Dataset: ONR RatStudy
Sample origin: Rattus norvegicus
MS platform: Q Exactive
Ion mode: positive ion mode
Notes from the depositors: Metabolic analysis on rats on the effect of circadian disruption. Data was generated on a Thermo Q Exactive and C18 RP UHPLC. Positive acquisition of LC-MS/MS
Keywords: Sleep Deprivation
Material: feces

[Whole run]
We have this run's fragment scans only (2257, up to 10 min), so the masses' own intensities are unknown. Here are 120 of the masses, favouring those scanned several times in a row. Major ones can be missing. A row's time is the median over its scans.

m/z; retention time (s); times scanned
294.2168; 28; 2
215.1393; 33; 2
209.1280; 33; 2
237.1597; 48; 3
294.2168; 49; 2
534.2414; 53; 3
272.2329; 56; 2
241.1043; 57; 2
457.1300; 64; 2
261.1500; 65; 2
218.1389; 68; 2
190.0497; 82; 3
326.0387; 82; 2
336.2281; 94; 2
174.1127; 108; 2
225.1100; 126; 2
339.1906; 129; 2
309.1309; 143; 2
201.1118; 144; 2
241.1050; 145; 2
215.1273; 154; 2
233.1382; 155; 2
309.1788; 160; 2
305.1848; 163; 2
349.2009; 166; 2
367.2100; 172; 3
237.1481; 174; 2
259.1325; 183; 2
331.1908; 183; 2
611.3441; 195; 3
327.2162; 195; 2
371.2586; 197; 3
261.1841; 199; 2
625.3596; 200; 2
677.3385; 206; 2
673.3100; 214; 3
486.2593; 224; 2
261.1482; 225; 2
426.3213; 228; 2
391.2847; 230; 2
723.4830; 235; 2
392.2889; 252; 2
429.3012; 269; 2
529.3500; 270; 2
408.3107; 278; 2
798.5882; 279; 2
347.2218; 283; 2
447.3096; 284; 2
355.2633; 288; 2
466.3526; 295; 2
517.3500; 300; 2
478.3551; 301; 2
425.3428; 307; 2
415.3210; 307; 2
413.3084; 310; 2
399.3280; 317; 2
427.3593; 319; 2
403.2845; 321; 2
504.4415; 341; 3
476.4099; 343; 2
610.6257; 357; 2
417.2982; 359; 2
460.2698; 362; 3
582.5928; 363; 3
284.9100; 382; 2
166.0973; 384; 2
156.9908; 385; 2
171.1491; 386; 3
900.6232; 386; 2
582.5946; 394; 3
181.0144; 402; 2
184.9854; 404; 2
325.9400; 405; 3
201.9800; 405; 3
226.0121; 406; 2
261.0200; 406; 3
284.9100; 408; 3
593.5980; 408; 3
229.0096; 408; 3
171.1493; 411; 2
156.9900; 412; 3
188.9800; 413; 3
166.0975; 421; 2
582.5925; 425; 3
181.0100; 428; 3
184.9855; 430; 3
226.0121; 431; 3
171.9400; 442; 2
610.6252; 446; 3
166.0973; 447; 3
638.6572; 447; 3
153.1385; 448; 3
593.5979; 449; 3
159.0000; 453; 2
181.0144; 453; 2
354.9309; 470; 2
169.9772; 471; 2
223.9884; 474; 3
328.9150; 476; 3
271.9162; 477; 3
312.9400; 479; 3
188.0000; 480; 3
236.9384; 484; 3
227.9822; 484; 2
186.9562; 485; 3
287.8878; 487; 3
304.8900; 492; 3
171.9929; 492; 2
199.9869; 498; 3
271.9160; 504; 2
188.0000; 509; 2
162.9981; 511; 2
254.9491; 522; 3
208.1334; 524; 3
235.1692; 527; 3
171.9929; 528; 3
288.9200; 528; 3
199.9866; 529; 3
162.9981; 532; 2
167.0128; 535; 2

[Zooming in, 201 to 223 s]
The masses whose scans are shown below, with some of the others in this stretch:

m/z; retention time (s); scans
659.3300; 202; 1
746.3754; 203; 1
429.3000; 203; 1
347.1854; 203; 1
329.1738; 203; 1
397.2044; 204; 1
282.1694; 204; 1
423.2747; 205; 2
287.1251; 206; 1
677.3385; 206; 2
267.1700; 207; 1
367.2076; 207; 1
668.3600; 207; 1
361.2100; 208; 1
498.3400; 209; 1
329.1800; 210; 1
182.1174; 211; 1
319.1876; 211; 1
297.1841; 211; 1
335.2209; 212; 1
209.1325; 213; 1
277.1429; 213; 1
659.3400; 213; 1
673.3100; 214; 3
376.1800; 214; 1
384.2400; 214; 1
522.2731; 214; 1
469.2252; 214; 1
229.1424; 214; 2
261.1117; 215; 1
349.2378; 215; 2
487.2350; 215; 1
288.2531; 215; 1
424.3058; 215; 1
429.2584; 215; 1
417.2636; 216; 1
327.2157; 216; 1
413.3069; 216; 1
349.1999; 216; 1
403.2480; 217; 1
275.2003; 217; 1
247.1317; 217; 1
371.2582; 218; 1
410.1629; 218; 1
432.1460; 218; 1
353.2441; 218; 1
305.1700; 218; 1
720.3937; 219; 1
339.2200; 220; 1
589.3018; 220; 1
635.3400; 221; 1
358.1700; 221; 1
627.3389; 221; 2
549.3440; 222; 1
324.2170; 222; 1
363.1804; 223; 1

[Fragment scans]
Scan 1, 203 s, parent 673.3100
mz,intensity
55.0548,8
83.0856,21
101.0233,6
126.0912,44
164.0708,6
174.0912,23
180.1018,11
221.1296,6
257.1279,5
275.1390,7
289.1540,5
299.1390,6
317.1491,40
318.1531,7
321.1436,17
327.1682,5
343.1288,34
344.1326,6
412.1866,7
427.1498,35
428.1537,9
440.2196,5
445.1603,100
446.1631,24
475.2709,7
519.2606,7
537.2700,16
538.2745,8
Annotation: Low-mass fragments fit 101.0233 C4H5O3+, 83.0856 C6H11+, 55.0548 C4H7+. No confident formula. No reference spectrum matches.

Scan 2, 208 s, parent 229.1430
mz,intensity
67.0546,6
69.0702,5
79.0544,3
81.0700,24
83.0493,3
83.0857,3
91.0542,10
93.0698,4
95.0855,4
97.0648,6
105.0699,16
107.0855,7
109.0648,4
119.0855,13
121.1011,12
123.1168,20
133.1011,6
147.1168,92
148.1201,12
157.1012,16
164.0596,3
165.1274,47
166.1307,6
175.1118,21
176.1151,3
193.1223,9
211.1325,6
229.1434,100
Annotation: C12H20O4, [M+H]+: FA 12:2;O2 or an isomer (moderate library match). Only the carbons, unsaturation and extra oxygens of the chain are known.
Peak assignments:
- 229.1434 = C12H21O4+ (precursor)
- 193.1223 = C12H17O2+ (loss of 2 H2O)
- 175.1118 = C12H15O+ (loss of 3 H2O)
- 165.1274 = C11H17O+ (loss of CH2O2 + H2O)
- 157.1012 = C12H13+
- 147.1168 = C11H15+
- 133.1011 = C10H13+
- 123.1168 = C9H15+ (loss of C3H6O4)
- 119.0855 = C9H11+
- 109.0648 = C7H9O+ (loss of C5H12O3)
- 107.0855 = C8H11+ (loss of C4H10O4)
- 105.0699 = C8H9+
- 97.0648 = C6H9O+ (loss of C6H12O3)
- 95.0855 = C7H11+ (loss of C5H10O4)
- 93.0698 = C7H9+ (loss of C5H12O4)
- 91.0542 = C7H7+
- 83.0857 = C6H11+ (loss of C6H10O4)
- 83.0493 = C5H7O+ (loss of C7H14O3)
- 81.0700 = C6H9+ (loss of C6H12O4)
- 79.0544 = C6H7+ (loss of C6H14O4)
- 69.0702 = C5H9+ (loss of C7H12O4)
- 67.0546 = C5H7+ (loss of C7H14O4)

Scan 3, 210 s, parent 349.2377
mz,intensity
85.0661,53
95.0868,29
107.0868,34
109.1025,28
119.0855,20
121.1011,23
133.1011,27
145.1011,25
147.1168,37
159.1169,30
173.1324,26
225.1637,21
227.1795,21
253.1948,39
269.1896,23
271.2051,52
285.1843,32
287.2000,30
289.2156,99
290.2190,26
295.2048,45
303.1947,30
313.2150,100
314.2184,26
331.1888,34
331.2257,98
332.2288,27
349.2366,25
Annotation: Likely formula C21H32O4 ([M+H]+, ion C21H33O4+). Confidence 0.93. Class: Steroids and steroid derivatives.
Peak assignments:
- 349.2366 = C21H33O4+ (precursor)
- 331.2257 = C21H31O3+ (loss of H2O)
- 313.2150 = C21H29O2+ (loss of 2 H2O)
- 303.1947 = C19H27O3+ (loss of C2H6O)
- 295.2048 = C21H27O+ (loss of 3 H2O)
- 289.2156 = C19H29O2+ (loss of C2H4O2)
- 287.2000 = C19H27O2+ (loss of C2H6O2)
- 285.1843 = C19H25O2+
- 271.2051 = C19H27O+ (loss of C2H6O3)
- 269.1896 = C19H25O+
- 253.1948 = C19H25+
- 227.1795 = C17H23+ (loss of C4H10O4)
- 173.1324 = C13H17+ (loss of C8H16O4)
- 159.1169 = C12H15+ (loss of C9H18O4)
- 147.1168 = C11H15+
- 145.1011 = C11H13+
- 133.1011 = C10H13+
- 119.0855 = C9H11+
Ranked candidates for C21H32O4 [M+H]+:
- 0.35 CC(=O)C1(O)CCC2C3CCC4CC(O)CCC4(C)C3C(=O)CC21C
- 0.09 CC(=O)C1CCC2C3CCC4CC(O)C(O)CC4(C)C3C(=O)CC12C
- 0.08 Alfadolone, CC12CC(=O)C3C(CCC4CC(O)CCC43C)C1CCC2C(=O)CO
- 0.04 CC(=O)C1CCC2C3CCC4CC(=O)C(O)(O)CC4(C)C3CCC12C
- 0.03 CC(=O)C1CCC2C3CCC4CC5(O)CCC4(C)C3(O5)C(O)CC12C
- 0.41 something else

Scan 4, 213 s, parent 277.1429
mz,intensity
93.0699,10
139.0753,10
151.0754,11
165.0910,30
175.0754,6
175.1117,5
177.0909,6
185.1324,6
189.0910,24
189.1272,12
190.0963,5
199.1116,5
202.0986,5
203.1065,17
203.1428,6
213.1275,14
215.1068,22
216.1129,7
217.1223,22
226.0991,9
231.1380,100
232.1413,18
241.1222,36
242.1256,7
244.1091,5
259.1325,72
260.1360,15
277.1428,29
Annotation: Likely formula C16H20O4 ([M+H]+, ion C16H21O4+). Confidence 0.85.
Peak assignments:
- 277.1428 = C16H21O4+ (precursor)
- 259.1325 = C16H19O3+ (loss of H2O)
- 241.1222 = C16H17O2+ (loss of 2 H2O)
- 231.1380 = C15H19O2+ (loss of CH2O2)
- 217.1223 = C14H17O2+ (loss of C2H4O2)
- 215.1068 = C14H15O2+ (loss of C2H6O2)
- 213.1275 = C15H17O+ (loss of CH2O2 + H2O)
- 203.1428 = C14H19O+ (loss of C2H2O3)
- 203.1065 = C13H15O2+ (loss of C3H6O2)
- 199.1116 = C14H15O+ (loss of C2H6O3)
- 189.1272 = C13H17O+ (loss of C3H4O3)
- 189.0910 = C12H13O2+ (loss of C4H8O2)
- 185.1324 = C14H17+ (loss of C2H4O4)
- 177.0909 = C11H13O2+ (loss of C5H8O2)
- 175.1117 = C12H15O+ (loss of C4H6O3)
- 175.0754 = C11H11O2+ (loss of C5H10O2)
- 165.0910 = C10H13O2+ (loss of C6H8O2)
- 151.0754 = C9H11O2+ (loss of C7H10O2)
- 139.0753 = C8H11O2+ (loss of C8H10O2)
- 93.0699 = C7H9+ (loss of C9H12O4)
Ranked candidates:
- 0.21 CC1=C(C)C(=O)C(CCC2(C)CCC(=O)O2)=C(C)C1=O as [M+H]+
- 0.16 CC(=CCC1=C(C)C(=O)C(C)=C(C)C1=O)CCC(=O)O as [M+H]+
- 0.07 Tocopheronic acid, CC1=C(C)C(=O)C(CCC(C)(O)CCC(=O)O)=C(C)C1=O as [M+H-H2O]+
- 0.56 something else

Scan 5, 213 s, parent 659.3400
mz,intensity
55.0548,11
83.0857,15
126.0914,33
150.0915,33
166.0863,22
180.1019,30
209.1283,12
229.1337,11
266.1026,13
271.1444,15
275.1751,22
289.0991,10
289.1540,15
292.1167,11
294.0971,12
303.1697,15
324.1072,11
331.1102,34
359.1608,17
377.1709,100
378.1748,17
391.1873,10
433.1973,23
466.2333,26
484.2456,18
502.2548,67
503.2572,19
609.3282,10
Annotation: Low-mass fragments fit 83.0857 C6H11+, 55.0548 C4H7+. No confident formula. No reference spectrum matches.

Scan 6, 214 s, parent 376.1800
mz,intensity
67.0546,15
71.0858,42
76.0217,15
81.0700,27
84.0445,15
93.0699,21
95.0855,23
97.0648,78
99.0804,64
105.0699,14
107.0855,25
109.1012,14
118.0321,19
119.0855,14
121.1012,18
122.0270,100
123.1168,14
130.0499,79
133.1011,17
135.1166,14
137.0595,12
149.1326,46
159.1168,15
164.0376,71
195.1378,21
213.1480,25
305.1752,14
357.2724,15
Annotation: Likely formula C17H29NO6S ([M+H]+, ion C17H30NO6S+). Confidence 0.95. Class: Carboxylic acids and derivatives.
Peak assignments:
- 213.1480 = C12H21O3+ (loss of C5H9NO3S)
- 195.1378 = C12H19O2+ (loss of C5H11NO4S)
- 164.0376 = C5H10NO3S+
- 159.1168 = C12H15+
- 149.1326 = C11H17+
- 137.0595 = C8H9O2+
- 135.1166 = C10H15+
- 133.1011 = C10H13+
- 130.0499 = C5H8NO3+
- 123.1168 = C9H15+
- 122.0270 = C3H8NO2S+
- 119.0855 = C9H11+
- 118.0321 = C4H8NOS+
- 109.1012 = C8H13+
- 107.0855 = C8H11+
- 105.0699 = C8H9+
- 99.0804 = C6H11O+
- 97.0648 = C6H9O+
- 95.0855 = C7H11+
- 93.0699 = C7H9+
- 84.0445 = C4H6NO+
- 81.0700 = C6H9+
- 76.0217 = C2H6NS+
- 71.0858 = C5H11+
- 67.0546 = C5H7+

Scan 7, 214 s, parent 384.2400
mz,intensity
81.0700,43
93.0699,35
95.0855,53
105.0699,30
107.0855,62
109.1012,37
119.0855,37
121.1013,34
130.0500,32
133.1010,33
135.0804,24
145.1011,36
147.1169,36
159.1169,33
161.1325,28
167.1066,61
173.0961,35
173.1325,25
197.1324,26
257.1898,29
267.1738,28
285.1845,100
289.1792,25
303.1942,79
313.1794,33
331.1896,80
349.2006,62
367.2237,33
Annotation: Composition C20H34NO6+; not identified further. Confidence 1.00.
Peak assignments:
- 349.2006 = C20H29O5+ (loss of H2O + NH3)
- 331.1896 = C20H27O4+ (loss of 2 H2O + NH3)
- 313.1794 = C20H25O3+
- 303.1942 = C19H27O3+
- 289.1792 = C18H25O3+
- 285.1845 = C19H25O2+
- 267.1738 = C19H23O+
- 257.1898 = C18H25O+
- 197.1324 = C15H17+
- 173.1325 = C13H17+
- 173.0961 = C12H13O+
- 167.1066 = C10H15O2+
- 161.1325 = C12H17+
- 159.1169 = C12H15+
- 147.1169 = C11H15+
- 145.1011 = C11H13+
- 135.0804 = C9H11O+
- 133.1010 = C10H13+
- 119.0855 = C9H11+
- 109.1012 = C8H13+
- 107.0855 = C8H11+
- 105.0699 = C8H9+
- 95.0855 = C7H11+
- 93.0699 = C7H9+
- 81.0700 = C6H9+

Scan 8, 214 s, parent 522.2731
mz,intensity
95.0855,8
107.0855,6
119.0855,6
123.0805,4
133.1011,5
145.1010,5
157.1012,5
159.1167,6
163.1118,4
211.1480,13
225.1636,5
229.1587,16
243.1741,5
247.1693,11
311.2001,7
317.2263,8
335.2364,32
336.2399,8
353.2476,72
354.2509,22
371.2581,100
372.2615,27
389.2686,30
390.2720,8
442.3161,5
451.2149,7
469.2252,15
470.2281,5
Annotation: Composition C24H44NO9S+; not identified further.

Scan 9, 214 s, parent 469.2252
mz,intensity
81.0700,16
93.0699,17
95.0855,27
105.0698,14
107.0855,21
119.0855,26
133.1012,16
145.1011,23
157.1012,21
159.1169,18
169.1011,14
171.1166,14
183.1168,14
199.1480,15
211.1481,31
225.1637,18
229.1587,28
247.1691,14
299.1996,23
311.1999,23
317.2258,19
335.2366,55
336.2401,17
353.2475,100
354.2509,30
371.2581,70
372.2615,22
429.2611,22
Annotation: Best ion formula, uncertain: C24H37O7S+. Confidence 0.59.
Peak assignments:
- 371.2581 = C24H35O3+ (loss of H2O4S)
- 311.1999 = C21H27O2+
- 299.1996 = C20H27O2+ (loss of C4H10O5S)
- 247.1691 = C16H23O2+
- 229.1587 = C16H21O+
- 225.1637 = C17H21+
- 211.1481 = C16H19+
- 199.1480 = C15H19+
- 183.1168 = C14H15+
- 171.1166 = C13H15+
- 169.1011 = C13H13+
- 159.1169 = C12H15+
- 157.1012 = C12H13+
- 145.1011 = C11H13+
- 133.1012 = C10H13+
- 119.0855 = C9H11+
- 107.0855 = C8H11+
- 105.0698 = C8H9+
- 95.0855 = C7H11+
- 93.0699 = C7H9+
- 81.0700 = C6H9+
Ranked candidates for C24H38O8S [M+H-H2O]+:
- 0.48 CC(CCC(=O)O)C1CCC2C3C(OS(=O)(=O)O)CC4CC(=O)CCC4(C)C3CC(O)C12C
- 0.52 something else

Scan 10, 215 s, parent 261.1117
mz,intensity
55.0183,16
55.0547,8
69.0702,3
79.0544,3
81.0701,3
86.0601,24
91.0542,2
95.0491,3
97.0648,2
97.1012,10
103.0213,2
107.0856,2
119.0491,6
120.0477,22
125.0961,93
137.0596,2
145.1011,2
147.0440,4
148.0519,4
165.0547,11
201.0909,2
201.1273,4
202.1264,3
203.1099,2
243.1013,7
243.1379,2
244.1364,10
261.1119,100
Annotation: Composition C15H17O4+; not identified further. Confidence 0.99.
Peak assignments:
- 261.1119 = C15H17O4+ (precursor)
- 243.1013 = C15H15O3+ (loss of H2O)
- 165.0547 = C9H9O3+ (loss of C6H8O)
- 147.0440 = C9H7O2+ (loss of C6H10O2)
- 125.0961 = C8H13O+ (loss of C7H4O3)
- 119.0491 = C8H7O+ (loss of C7H10O3)
- 97.1012 = C7H13+ (loss of C8H4O4)
- 55.0547 = C4H7+
- 55.0183 = C3H3O+

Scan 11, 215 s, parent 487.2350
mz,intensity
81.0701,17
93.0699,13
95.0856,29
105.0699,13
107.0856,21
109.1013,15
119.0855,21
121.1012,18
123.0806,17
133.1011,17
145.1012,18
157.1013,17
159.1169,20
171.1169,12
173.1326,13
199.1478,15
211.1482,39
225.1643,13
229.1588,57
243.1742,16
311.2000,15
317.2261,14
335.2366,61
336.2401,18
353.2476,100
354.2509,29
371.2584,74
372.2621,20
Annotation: Best ion formula, uncertain: C24H39O8S+. Confidence 0.77. Class: Steroids and steroid derivatives.
Peak assignments:
- 311.2000 = C21H27O2+
- 243.1742 = C17H23O+
- 229.1588 = C16H21O+
- 225.1643 = C17H21+
- 211.1482 = C16H19+
- 199.1478 = C15H19+
- 173.1326 = C13H17+
- 171.1169 = C13H15+
- 159.1169 = C12H15+
- 157.1013 = C12H13+
- 145.1012 = C11H13+
- 133.1011 = C10H13+
- 123.0806 = C8H11O+
- 119.0855 = C9H11+
- 109.1013 = C8H13+
- 107.0856 = C8H11+
- 105.0699 = C8H9+
- 95.0856 = C7H11+
- 93.0699 = C7H9+
- 81.0701 = C6H9+
Ranked candidates for C24H38O8S [M+H]+:
- 0.22 CC(CCC(=O)O)C1CCC2C3C(OS(=O)(=O)O)CC4CC(=O)CCC4(C)C3CC(O)C12C
- 0.03 CC(CCC(=O)O)C1CCC2C3C(O)C=C4CC(OS(=O)(=O)O)CCC4(C)C3CC(O)C12C (in silico)
- 0.75 something else

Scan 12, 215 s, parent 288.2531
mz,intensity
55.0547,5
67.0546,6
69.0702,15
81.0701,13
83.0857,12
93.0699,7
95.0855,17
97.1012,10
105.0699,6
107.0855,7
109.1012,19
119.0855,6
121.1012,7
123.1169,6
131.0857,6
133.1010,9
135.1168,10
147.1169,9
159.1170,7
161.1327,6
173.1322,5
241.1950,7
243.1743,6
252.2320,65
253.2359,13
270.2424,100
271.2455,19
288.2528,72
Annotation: Tentatively the lipid SPB 16:1;O3 (C16H33NO3, [M+H]+). Confidence 0.50.
Peak assignments:
- 288.2528 = C16H34NO3+ (precursor)
- 270.2424 = C16H32NO2+ (loss of H2O)
- 252.2320 = C16H30NO+ (loss of 2 H2O)
- 147.1169 = C11H15+
- 135.1168 = C10H15+
- 133.1010 = C10H13+
- 131.0857 = C10H11+
- 123.1169 = C9H15+
- 119.0855 = C9H11+
- 109.1012 = C8H13+
- 107.0855 = C8H11+
- 105.0699 = C8H9+
- 97.1012 = C7H13+ (loss of C9H21NO3)
- 95.0855 = C7H11+
- 93.0699 = C7H9+
- 83.0857 = C6H11+
- 81.0701 = C6H9+
- 69.0702 = C5H9+
- 67.0546 = C5H7+
- 55.0547 = C4H7+

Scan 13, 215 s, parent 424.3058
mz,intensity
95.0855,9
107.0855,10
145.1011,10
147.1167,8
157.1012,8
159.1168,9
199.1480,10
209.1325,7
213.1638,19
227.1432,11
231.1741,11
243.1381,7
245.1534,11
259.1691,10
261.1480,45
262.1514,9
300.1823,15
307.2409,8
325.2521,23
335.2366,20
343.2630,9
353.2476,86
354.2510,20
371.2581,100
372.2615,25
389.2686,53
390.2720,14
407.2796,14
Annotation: [M+NH4]+ of C24H38O5; probably 3-alpha-7-beta-12-keto, CC(CCC(=O)O)C1CCC2C3C(O)CC4CC(O)CCC4(C)C3CC(=O)C12C or a near isomer. Confidence 0.84. Class: Steroids and steroid derivatives.
Peak assignments:
- 407.2796 = C24H39O5+ (loss of NH3)
- 389.2686 = C24H37O4+ (loss of H2O + NH3)
- 371.2581 = C24H35O3+ (loss of 2 H2O + NH3)
- 353.2476 = C24H33O2+
- 343.2630 = C23H35O2+
- 335.2366 = C24H31O+
- 325.2521 = C23H33O+
- 307.2409 = C23H31+
- 300.1823 = C15H26NO5+ (loss of C9H16)
- 231.1741 = C16H23O+ (loss of C8H19NO4)
- 227.1432 = C16H19O+
- 213.1638 = C16H21+
- 209.1325 = C16H17+
- 199.1480 = C15H19+
- 159.1168 = C12H15+
- 157.1012 = C12H13+
- 147.1167 = C11H15+
- 145.1011 = C11H13+
- 107.0855 = C8H11+
- 95.0855 = C7H11+
Ranked candidates for C24H38O5 [M+NH4]+:
- 0.40 3-alpha-7-beta-12-keto, CC(CCC(=O)O)C1CCC2C3C(O)CC4CC(O)CCC4(C)C3CC(=O)C12C
- 0.05 CC(CCC(=O)O)C1CCC2C3C(=O)C(O)C4CC(O)CCC4(C)C3CCC12C
- 0.04 3alpha,12beta-Dihydroxy-11-oxo-5beta-cholan-24-oic Acid, CC(CCC(=O)O)C1CCC2C3CCC4CC(O)CCC4(C)C3C(=O)C(O)C12C
- 0.03 CC(CCC(=O)O)C1CCC2C3OC(=O)CC4CC(O)CCC4(C)C3CCC12C
- 0.03 CC(CCC(=O)O)C1CC(=O)C2C3CCC4CC(O)CCC4(C)C3CC(O)C12C
- 0.45 something else

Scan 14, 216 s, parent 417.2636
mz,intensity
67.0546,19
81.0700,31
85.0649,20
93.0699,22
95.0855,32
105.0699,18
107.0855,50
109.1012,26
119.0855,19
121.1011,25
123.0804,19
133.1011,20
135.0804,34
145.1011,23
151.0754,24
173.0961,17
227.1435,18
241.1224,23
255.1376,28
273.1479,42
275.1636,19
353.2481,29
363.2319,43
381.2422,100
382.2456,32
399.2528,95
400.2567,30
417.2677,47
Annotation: Composition C25H37O5+; not identified further. Confidence 1.00. Class: Prenol lipids.
Peak assignments:
- 417.2677 = C25H37O5+ (precursor)
- 399.2528 = C25H35O4+ (loss of H2O)
- 381.2422 = C25H33O3+ (loss of 2 H2O)
- 363.2319 = C25H31O2+ (loss of 3 H2O)
- 353.2481 = C24H33O2+ (loss of CH2O2 + H2O)
- 275.1636 = C17H23O3+ (loss of C8H14O2)
- 273.1479 = C17H21O3+ (loss of C8H16O2)
- 255.1376 = C17H19O2+ (loss of C8H18O3)
- 241.1224 = C16H17O2+ (loss of C9H20O3)
- 227.1435 = C16H19O+ (loss of C9H18O4)
- 173.0961 = C12H13O+
- 151.0754 = C9H11O2+
- 145.1011 = C11H13+
- 135.0804 = C9H11O+
- 133.1011 = C10H13+
- 123.0804 = C8H11O+
- 119.0855 = C9H11+
- 109.1012 = C8H13+
- 107.0855 = C8H11+
- 105.0699 = C8H9+
- 95.0855 = C7H11+
- 93.0699 = C7H9+
- 85.0649 = C5H9O+
- 81.0700 = C6H9+
- 67.0546 = C5H7+

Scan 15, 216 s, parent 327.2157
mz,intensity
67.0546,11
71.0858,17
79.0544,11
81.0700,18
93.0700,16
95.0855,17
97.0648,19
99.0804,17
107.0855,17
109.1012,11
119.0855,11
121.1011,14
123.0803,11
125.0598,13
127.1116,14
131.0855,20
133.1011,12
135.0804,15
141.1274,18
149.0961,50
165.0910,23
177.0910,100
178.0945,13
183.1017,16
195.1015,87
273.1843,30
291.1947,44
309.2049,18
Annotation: Composition C18H31O5+; not identified further. Another ion of the same compound would help confirm this. Confidence 0.92.
Peak assignments:
- 309.2049 = C18H29O4+ (loss of H2O)
- 291.1947 = C18H27O3+ (loss of 2 H2O)
- 273.1843 = C18H25O2+ (loss of 3 H2O)
- 195.1015 = C11H15O3+ (loss of C7H16O2)
- 183.1017 = C10H15O3+ (loss of C8H16O2)
- 177.0910 = C11H13O2+
- 165.0910 = C10H13O2+ (loss of C8H18O3)
- 149.0961 = C10H13O+ (loss of C8H18O4)
- 141.1274 = C9H17O+ (loss of C9H14O4)
- 135.0804 = C9H11O+ (loss of C9H20O4)
- 133.1011 = C10H13+ (loss of C8H18O5)
- 131.0855 = C10H11+
- 127.1116 = C8H15O+
- 125.0598 = C7H9O2+
- 123.0803 = C8H11O+
- 119.0855 = C9H11+
- 109.1012 = C8H13+
- 107.0855 = C8H11+
- 99.0804 = C6H11O+
- 97.0648 = C6H9O+
- 95.0855 = C7H11+
- 93.0700 = C7H9+
- 81.0700 = C6H9+
- 79.0544 = C6H7+
- 71.0858 = C5H11+
- 67.0546 = C5H7+

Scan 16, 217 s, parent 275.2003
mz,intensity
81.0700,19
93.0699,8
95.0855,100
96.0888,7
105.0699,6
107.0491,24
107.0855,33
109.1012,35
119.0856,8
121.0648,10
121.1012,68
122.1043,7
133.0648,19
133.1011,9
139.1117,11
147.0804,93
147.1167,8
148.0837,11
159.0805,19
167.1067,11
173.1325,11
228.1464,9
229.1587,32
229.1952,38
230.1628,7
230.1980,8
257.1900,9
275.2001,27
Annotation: Composition C18H27O2+; not identified further. Confidence 0.99.
Peak assignments:
- 275.2001 = C18H27O2+ (precursor)
- 257.1900 = C18H25O+ (loss of H2O)
- 229.1952 = C17H25+ (loss of CH2O2)
- 229.1587 = C16H21O+ (loss of C2H6O)
- 173.1325 = C13H17+ (loss of C5H10O2)
- 167.1067 = C10H15O2+ (loss of C8H12)
- 159.0805 = C11H11O+ (loss of C7H16O)
- 147.1167 = C11H15+ (loss of C7H12O2)
- 147.0804 = C10H11O+ (loss of C8H16O)
- 139.1117 = C9H15O+ (loss of C9H12O)
- 133.1011 = C10H13+ (loss of C8H14O2)
- 133.0648 = C9H9O+ (loss of C9H18O)
- 121.0648 = C8H9O+ (loss of C10H18O)
- 119.0856 = C9H11+ (loss of C9H16O2)
- 109.1012 = C8H13+ (loss of C10H14O2)
- 107.0855 = C8H11+ (loss of C10H16O2)
- 107.0491 = C7H7O+ (loss of C11H20O)
- 105.0699 = C8H9+ (loss of C10H18O2)
- 95.0855 = C7H11+ (loss of C11H16O2)
- 93.0699 = C7H9+ (loss of C11H18O2)
- 81.0700 = C6H9+ (loss of C12H18O2)

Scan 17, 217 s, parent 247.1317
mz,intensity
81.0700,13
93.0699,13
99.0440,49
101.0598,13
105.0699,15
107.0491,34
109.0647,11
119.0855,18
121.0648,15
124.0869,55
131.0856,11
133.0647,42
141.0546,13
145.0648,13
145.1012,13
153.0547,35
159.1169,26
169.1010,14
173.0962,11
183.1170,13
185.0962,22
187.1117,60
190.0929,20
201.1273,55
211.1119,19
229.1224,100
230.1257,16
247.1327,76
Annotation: Composition C15H19O3+; not identified further. Confidence 1.00.
Peak assignments:
- 247.1327 = C15H19O3+ (precursor)
- 229.1224 = C15H17O2+ (loss of H2O)
- 211.1119 = C15H15O+ (loss of 2 H2O)
- 201.1273 = C14H17O+ (loss of CH2O2)
- 187.1117 = C13H15O+ (loss of C2H4O2)
- 185.0962 = C13H13O+ (loss of C2H6O2)
- 183.1170 = C14H15+ (loss of CH2O2 + H2O)
- 173.0962 = C12H13O+ (loss of C3H6O2)
- 169.1010 = C13H13+ (loss of C2H6O3)
- 159.1169 = C12H15+ (loss of C3H4O3)
- 153.0547 = C8H9O3+ (loss of C7H10)
- 145.1012 = C11H13+ (loss of C4H6O3)
- 145.0648 = C10H9O+ (loss of C5H10O2)
- 141.0546 = C7H9O3+ (loss of C8H10)
- 133.0647 = C9H9O+ (loss of C6H10O2)
- 131.0856 = C10H11+ (loss of C5H8O3)
- 121.0648 = C8H9O+ (loss of C7H10O2)
- 119.0855 = C9H11+ (loss of C6H8O3)
- 109.0647 = C7H9O+ (loss of C8H10O2)
- 107.0491 = C7H7O+ (loss of C8H12O2)
- 105.0699 = C8H9+ (loss of C7H10O3)
- 101.0598 = C5H9O2+ (loss of C10H10O)
- 99.0440 = C5H7O2+ (loss of C10H12O)
- 93.0699 = C7H9+ (loss of C8H10O3)
- 81.0700 = C6H9+ (loss of C9H10O3)

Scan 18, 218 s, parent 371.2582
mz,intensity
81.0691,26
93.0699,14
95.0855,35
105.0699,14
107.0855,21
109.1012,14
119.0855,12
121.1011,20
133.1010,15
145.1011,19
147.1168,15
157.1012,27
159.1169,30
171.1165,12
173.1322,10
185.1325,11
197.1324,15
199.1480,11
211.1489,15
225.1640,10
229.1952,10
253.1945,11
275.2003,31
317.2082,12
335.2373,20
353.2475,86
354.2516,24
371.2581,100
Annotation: Appears at about the same time as scan 13, and the two masses fit one molecule, C24H38O5, as [M+NH4]+ there and [M+H-2H2O]+ here. So this ion is probably C24H35O3+.
Peak assignments:
- 371.2581 = C24H35O3+ (precursor)
- 353.2475 = C24H33O2+ (loss of H2O)
- 335.2373 = C24H31O+ (loss of 2 H2O)
- 275.2003 = C18H27O2+ (loss of C6H8O)
- 253.1945 = C19H25+ (loss of C5H10O3)
- 229.1952 = C17H25+ (loss of C7H10O3)
- 225.1640 = C17H21+ (loss of C7H14O3)
- 211.1489 = C16H19+ (loss of C8H16O3)
- 199.1480 = C15H19+ (loss of C9H16O3)
- 197.1324 = C15H17+ (loss of C9H18O3)
- 185.1325 = C14H17+ (loss of C10H18O3)
- 173.1322 = C13H17+ (loss of C11H18O3)
- 171.1165 = C13H15+
- 159.1169 = C12H15+
- 157.1012 = C12H13+
- 147.1168 = C11H15+
- 145.1011 = C11H13+
- 133.1010 = C10H13+
- 119.0855 = C9H11+
- 109.1012 = C8H13+
- 107.0855 = C8H11+
- 105.0699 = C8H9+
- 95.0855 = C7H11+
- 93.0699 = C7H9+
- 81.0691 = C6H9+

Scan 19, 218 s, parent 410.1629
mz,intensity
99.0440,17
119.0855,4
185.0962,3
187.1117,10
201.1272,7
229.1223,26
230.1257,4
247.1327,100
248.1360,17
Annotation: Composition C20H28NO6S+; not identified further. Confidence 0.91. Class: Carboxylic acids and derivatives.
Peak assignments:
- 247.1327 = C15H19O3+ (loss of C5H9NO3S)
- 229.1223 = C15H17O2+ (loss of C5H11NO4S)
- 201.1272 = C14H17O+
- 187.1117 = C13H15O+
- 99.0440 = C5H7O2+

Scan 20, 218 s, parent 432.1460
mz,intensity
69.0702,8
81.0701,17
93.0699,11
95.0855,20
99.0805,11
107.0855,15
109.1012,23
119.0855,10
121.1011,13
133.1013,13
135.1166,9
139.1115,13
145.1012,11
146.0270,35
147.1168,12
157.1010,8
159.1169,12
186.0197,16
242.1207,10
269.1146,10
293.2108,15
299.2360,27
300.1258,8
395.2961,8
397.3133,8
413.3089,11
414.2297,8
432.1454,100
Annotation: Best ion formula, uncertain: C20H27NNaO6S+. Another ion of the same compound would help confirm this. Confidence 0.90.
Peak assignments:
- 432.1454 = C20H27NNaO6S+ (precursor)
- 269.1146 = C15H18NaO3+ (loss of C5H9NO3S)
- 242.1207 = C12H20NO2S+ (loss of C8H7NaO4)
- 159.1169 = C12H15+
- 157.1010 = C12H13+
- 147.1168 = C11H15+
- 146.0270 = C5H8NO2S+
- 145.1012 = C11H13+
- 139.1115 = C9H15O+
- 135.1166 = C10H15+
- 133.1013 = C10H13+
- 119.0855 = C9H11+
- 109.1012 = C8H13+
- 107.0855 = C8H11+
- 99.0805 = C6H11O+
- 95.0855 = C7H11+
- 93.0699 = C7H9+
- 81.0701 = C6H9+
- 69.0702 = C5H9+

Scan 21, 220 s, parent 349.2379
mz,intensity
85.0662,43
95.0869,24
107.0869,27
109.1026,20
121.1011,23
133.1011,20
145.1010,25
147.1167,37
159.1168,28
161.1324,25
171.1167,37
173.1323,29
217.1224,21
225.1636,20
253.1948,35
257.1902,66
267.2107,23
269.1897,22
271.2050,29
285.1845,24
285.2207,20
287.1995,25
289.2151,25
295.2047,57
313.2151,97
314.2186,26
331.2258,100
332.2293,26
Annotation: Likely formula C21H32O4 ([M+H]+, ion C21H33O4+). Confidence 0.72. Class: Steroids and steroid derivatives.
Peak assignments:
- 331.2258 = C21H31O3+ (loss of H2O)
- 313.2151 = C21H29O2+ (loss of 2 H2O)
- 295.2047 = C21H27O+ (loss of 3 H2O)
- 289.2151 = C19H29O2+ (loss of C2H4O2)
- 287.1995 = C19H27O2+ (loss of C2H6O2)
- 285.2207 = C20H29O+ (loss of CH2O2 + H2O)
- 285.1845 = C19H25O2+
- 271.2050 = C19H27O+ (loss of C2H6O3)
- 269.1897 = C19H25O+
- 267.2107 = C20H27+
- 257.1902 = C18H25O+ (loss of C3H8O3)
- 253.1948 = C19H25+
- 217.1224 = C14H17O2+ (loss of C7H16O2)
- 173.1323 = C13H17+ (loss of C8H16O4)
- 171.1167 = C13H15+ (loss of C8H18O4)
- 161.1324 = C12H17+ (loss of C9H16O4)
- 159.1168 = C12H15+ (loss of C9H18O4)
- 147.1167 = C11H15+
- 145.1010 = C11H13+
- 133.1011 = C10H13+
Ranked candidates for C21H32O4 [M+H]+:
- 0.18 CC(=O)C1(O)CCC2C3CCC4CC(O)CCC4(C)C3C(=O)CC21C
- 0.15 Alfadolone, CC12CC(=O)C3C(CCC4CC(O)CCC43C)C1CCC2C(=O)CO
- 0.08 CC(=O)C1CCC2(O)C1(C)CCC1C34CCC(O)CC3CCC12OC4
- 0.07 CC(=O)C1CCC2C3CC(=O)C4CC(O)C(O)CC4(C)C3CCC12C
- 0.05 CC(=O)C1(O)CCC2C3CC(=O)C4CC(O)CCC4(C)C3CCC21C
- 0.47 something else

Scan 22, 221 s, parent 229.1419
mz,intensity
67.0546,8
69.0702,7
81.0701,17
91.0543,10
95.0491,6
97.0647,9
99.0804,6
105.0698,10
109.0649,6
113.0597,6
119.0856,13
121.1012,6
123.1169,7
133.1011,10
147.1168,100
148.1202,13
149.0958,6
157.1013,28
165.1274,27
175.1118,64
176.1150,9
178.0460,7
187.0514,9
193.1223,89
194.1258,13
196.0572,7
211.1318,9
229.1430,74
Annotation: Likely the lipid FA 12:2;O2 (C12H20O4, [M+H]+). Confidence 0.75.
Peak assignments:
- 229.1430 = C12H21O4+ (precursor)
- 211.1318 = C12H19O3+ (loss of H2O)
- 193.1223 = C12H17O2+ (loss of 2 H2O)
- 175.1118 = C12H15O+ (loss of 3 H2O)
- 165.1274 = C11H17O+ (loss of CH2O2 + H2O)
- 157.1013 = C12H13+
- 149.0958 = C10H13O+
- 147.1168 = C11H15+
- 133.1011 = C10H13+
- 123.1169 = C9H15+ (loss of C3H6O4)
- 119.0856 = C9H11+
- 113.0597 = C6H9O2+ (loss of C6H12O2)
- 109.0649 = C7H9O+ (loss of C5H12O3)
- 105.0698 = C8H9+
- 99.0804 = C6H11O+ (loss of C6H10O3)
- 97.0647 = C6H9O+ (loss of C6H12O3)
- 95.0491 = C6H7O+ (loss of C6H14O3)
- 91.0543 = C7H7+
- 81.0701 = C6H9+ (loss of C6H12O4)
- 69.0702 = C5H9+ (loss of C7H12O4)
- 67.0546 = C5H7+ (loss of C7H14O4)

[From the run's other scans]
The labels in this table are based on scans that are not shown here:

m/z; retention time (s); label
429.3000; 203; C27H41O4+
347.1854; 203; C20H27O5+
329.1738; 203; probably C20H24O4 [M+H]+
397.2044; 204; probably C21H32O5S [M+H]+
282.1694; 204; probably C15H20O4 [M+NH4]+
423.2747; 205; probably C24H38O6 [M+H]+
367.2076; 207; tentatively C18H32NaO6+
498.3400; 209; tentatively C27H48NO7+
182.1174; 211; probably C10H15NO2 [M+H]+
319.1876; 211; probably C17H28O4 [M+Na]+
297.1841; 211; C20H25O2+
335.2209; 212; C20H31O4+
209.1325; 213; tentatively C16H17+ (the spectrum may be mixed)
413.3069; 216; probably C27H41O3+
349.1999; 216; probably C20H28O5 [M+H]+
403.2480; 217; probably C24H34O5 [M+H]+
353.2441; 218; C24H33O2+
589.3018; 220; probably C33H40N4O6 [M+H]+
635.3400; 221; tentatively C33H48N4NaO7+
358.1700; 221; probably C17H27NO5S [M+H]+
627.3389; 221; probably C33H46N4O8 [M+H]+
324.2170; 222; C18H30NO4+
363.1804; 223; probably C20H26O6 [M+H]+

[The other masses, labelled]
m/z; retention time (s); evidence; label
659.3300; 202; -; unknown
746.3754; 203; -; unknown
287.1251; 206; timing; probably [M+Na]+ of the molecule that gives 282.1694 (C15H20O4)
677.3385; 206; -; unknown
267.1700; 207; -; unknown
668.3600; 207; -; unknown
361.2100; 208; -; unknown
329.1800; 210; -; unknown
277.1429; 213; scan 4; probably C16H20O4 [M+H]+
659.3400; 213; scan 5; unknown
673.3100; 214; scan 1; unknown
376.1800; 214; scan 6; probably C17H29NO6S [M+H]+
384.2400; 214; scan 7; C20H34NO6+
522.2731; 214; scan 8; probably C24H44NO9S+
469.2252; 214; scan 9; tentatively C24H37O7S+
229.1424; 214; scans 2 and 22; likely FA 12:2;O2, C12H20O4 [M+H]+
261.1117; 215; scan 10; C15H17O4+
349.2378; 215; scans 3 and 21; probably C21H32O4 [M+H]+
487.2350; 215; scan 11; tentatively C24H39O8S+
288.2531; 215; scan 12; tentatively SPB 16:1;O3, C16H33NO3 [M+H]+
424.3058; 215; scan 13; likely 3-alpha-7-beta-12-keto or an isomer, C24H38O5 [M+NH4]+
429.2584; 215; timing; probably [M+Na]+ of the molecule that gives 424.3058 (likely 3-alpha-7-beta-12-keto or an isomer)
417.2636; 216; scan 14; C25H37O5+
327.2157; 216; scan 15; probably C18H31O5+
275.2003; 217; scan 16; C18H27O2+
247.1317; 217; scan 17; C15H19O3+
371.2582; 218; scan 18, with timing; probably [M+H-2H2O]+ of the molecule that gives 424.3058 (likely 3-alpha-7-beta-12-keto or an isomer)
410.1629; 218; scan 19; C20H28NO6S+
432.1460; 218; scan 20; tentatively C20H27NNaO6S+
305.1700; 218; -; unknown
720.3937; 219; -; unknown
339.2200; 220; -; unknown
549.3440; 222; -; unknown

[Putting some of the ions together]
- At 204 s, 2 masses probably come from one molecule, C15H20O4: 282.1694 [M+NH4]+ and 287.1251 [M+Na]+.
- At 215 s, 3 masses probably come from one molecule, likely 3-alpha-7-beta-12-keto or an isomer (C24H38O5): 424.3058 [M+NH4]+, 429.2584 [M+Na]+ and 371.2582 [M+H-2H2O]+.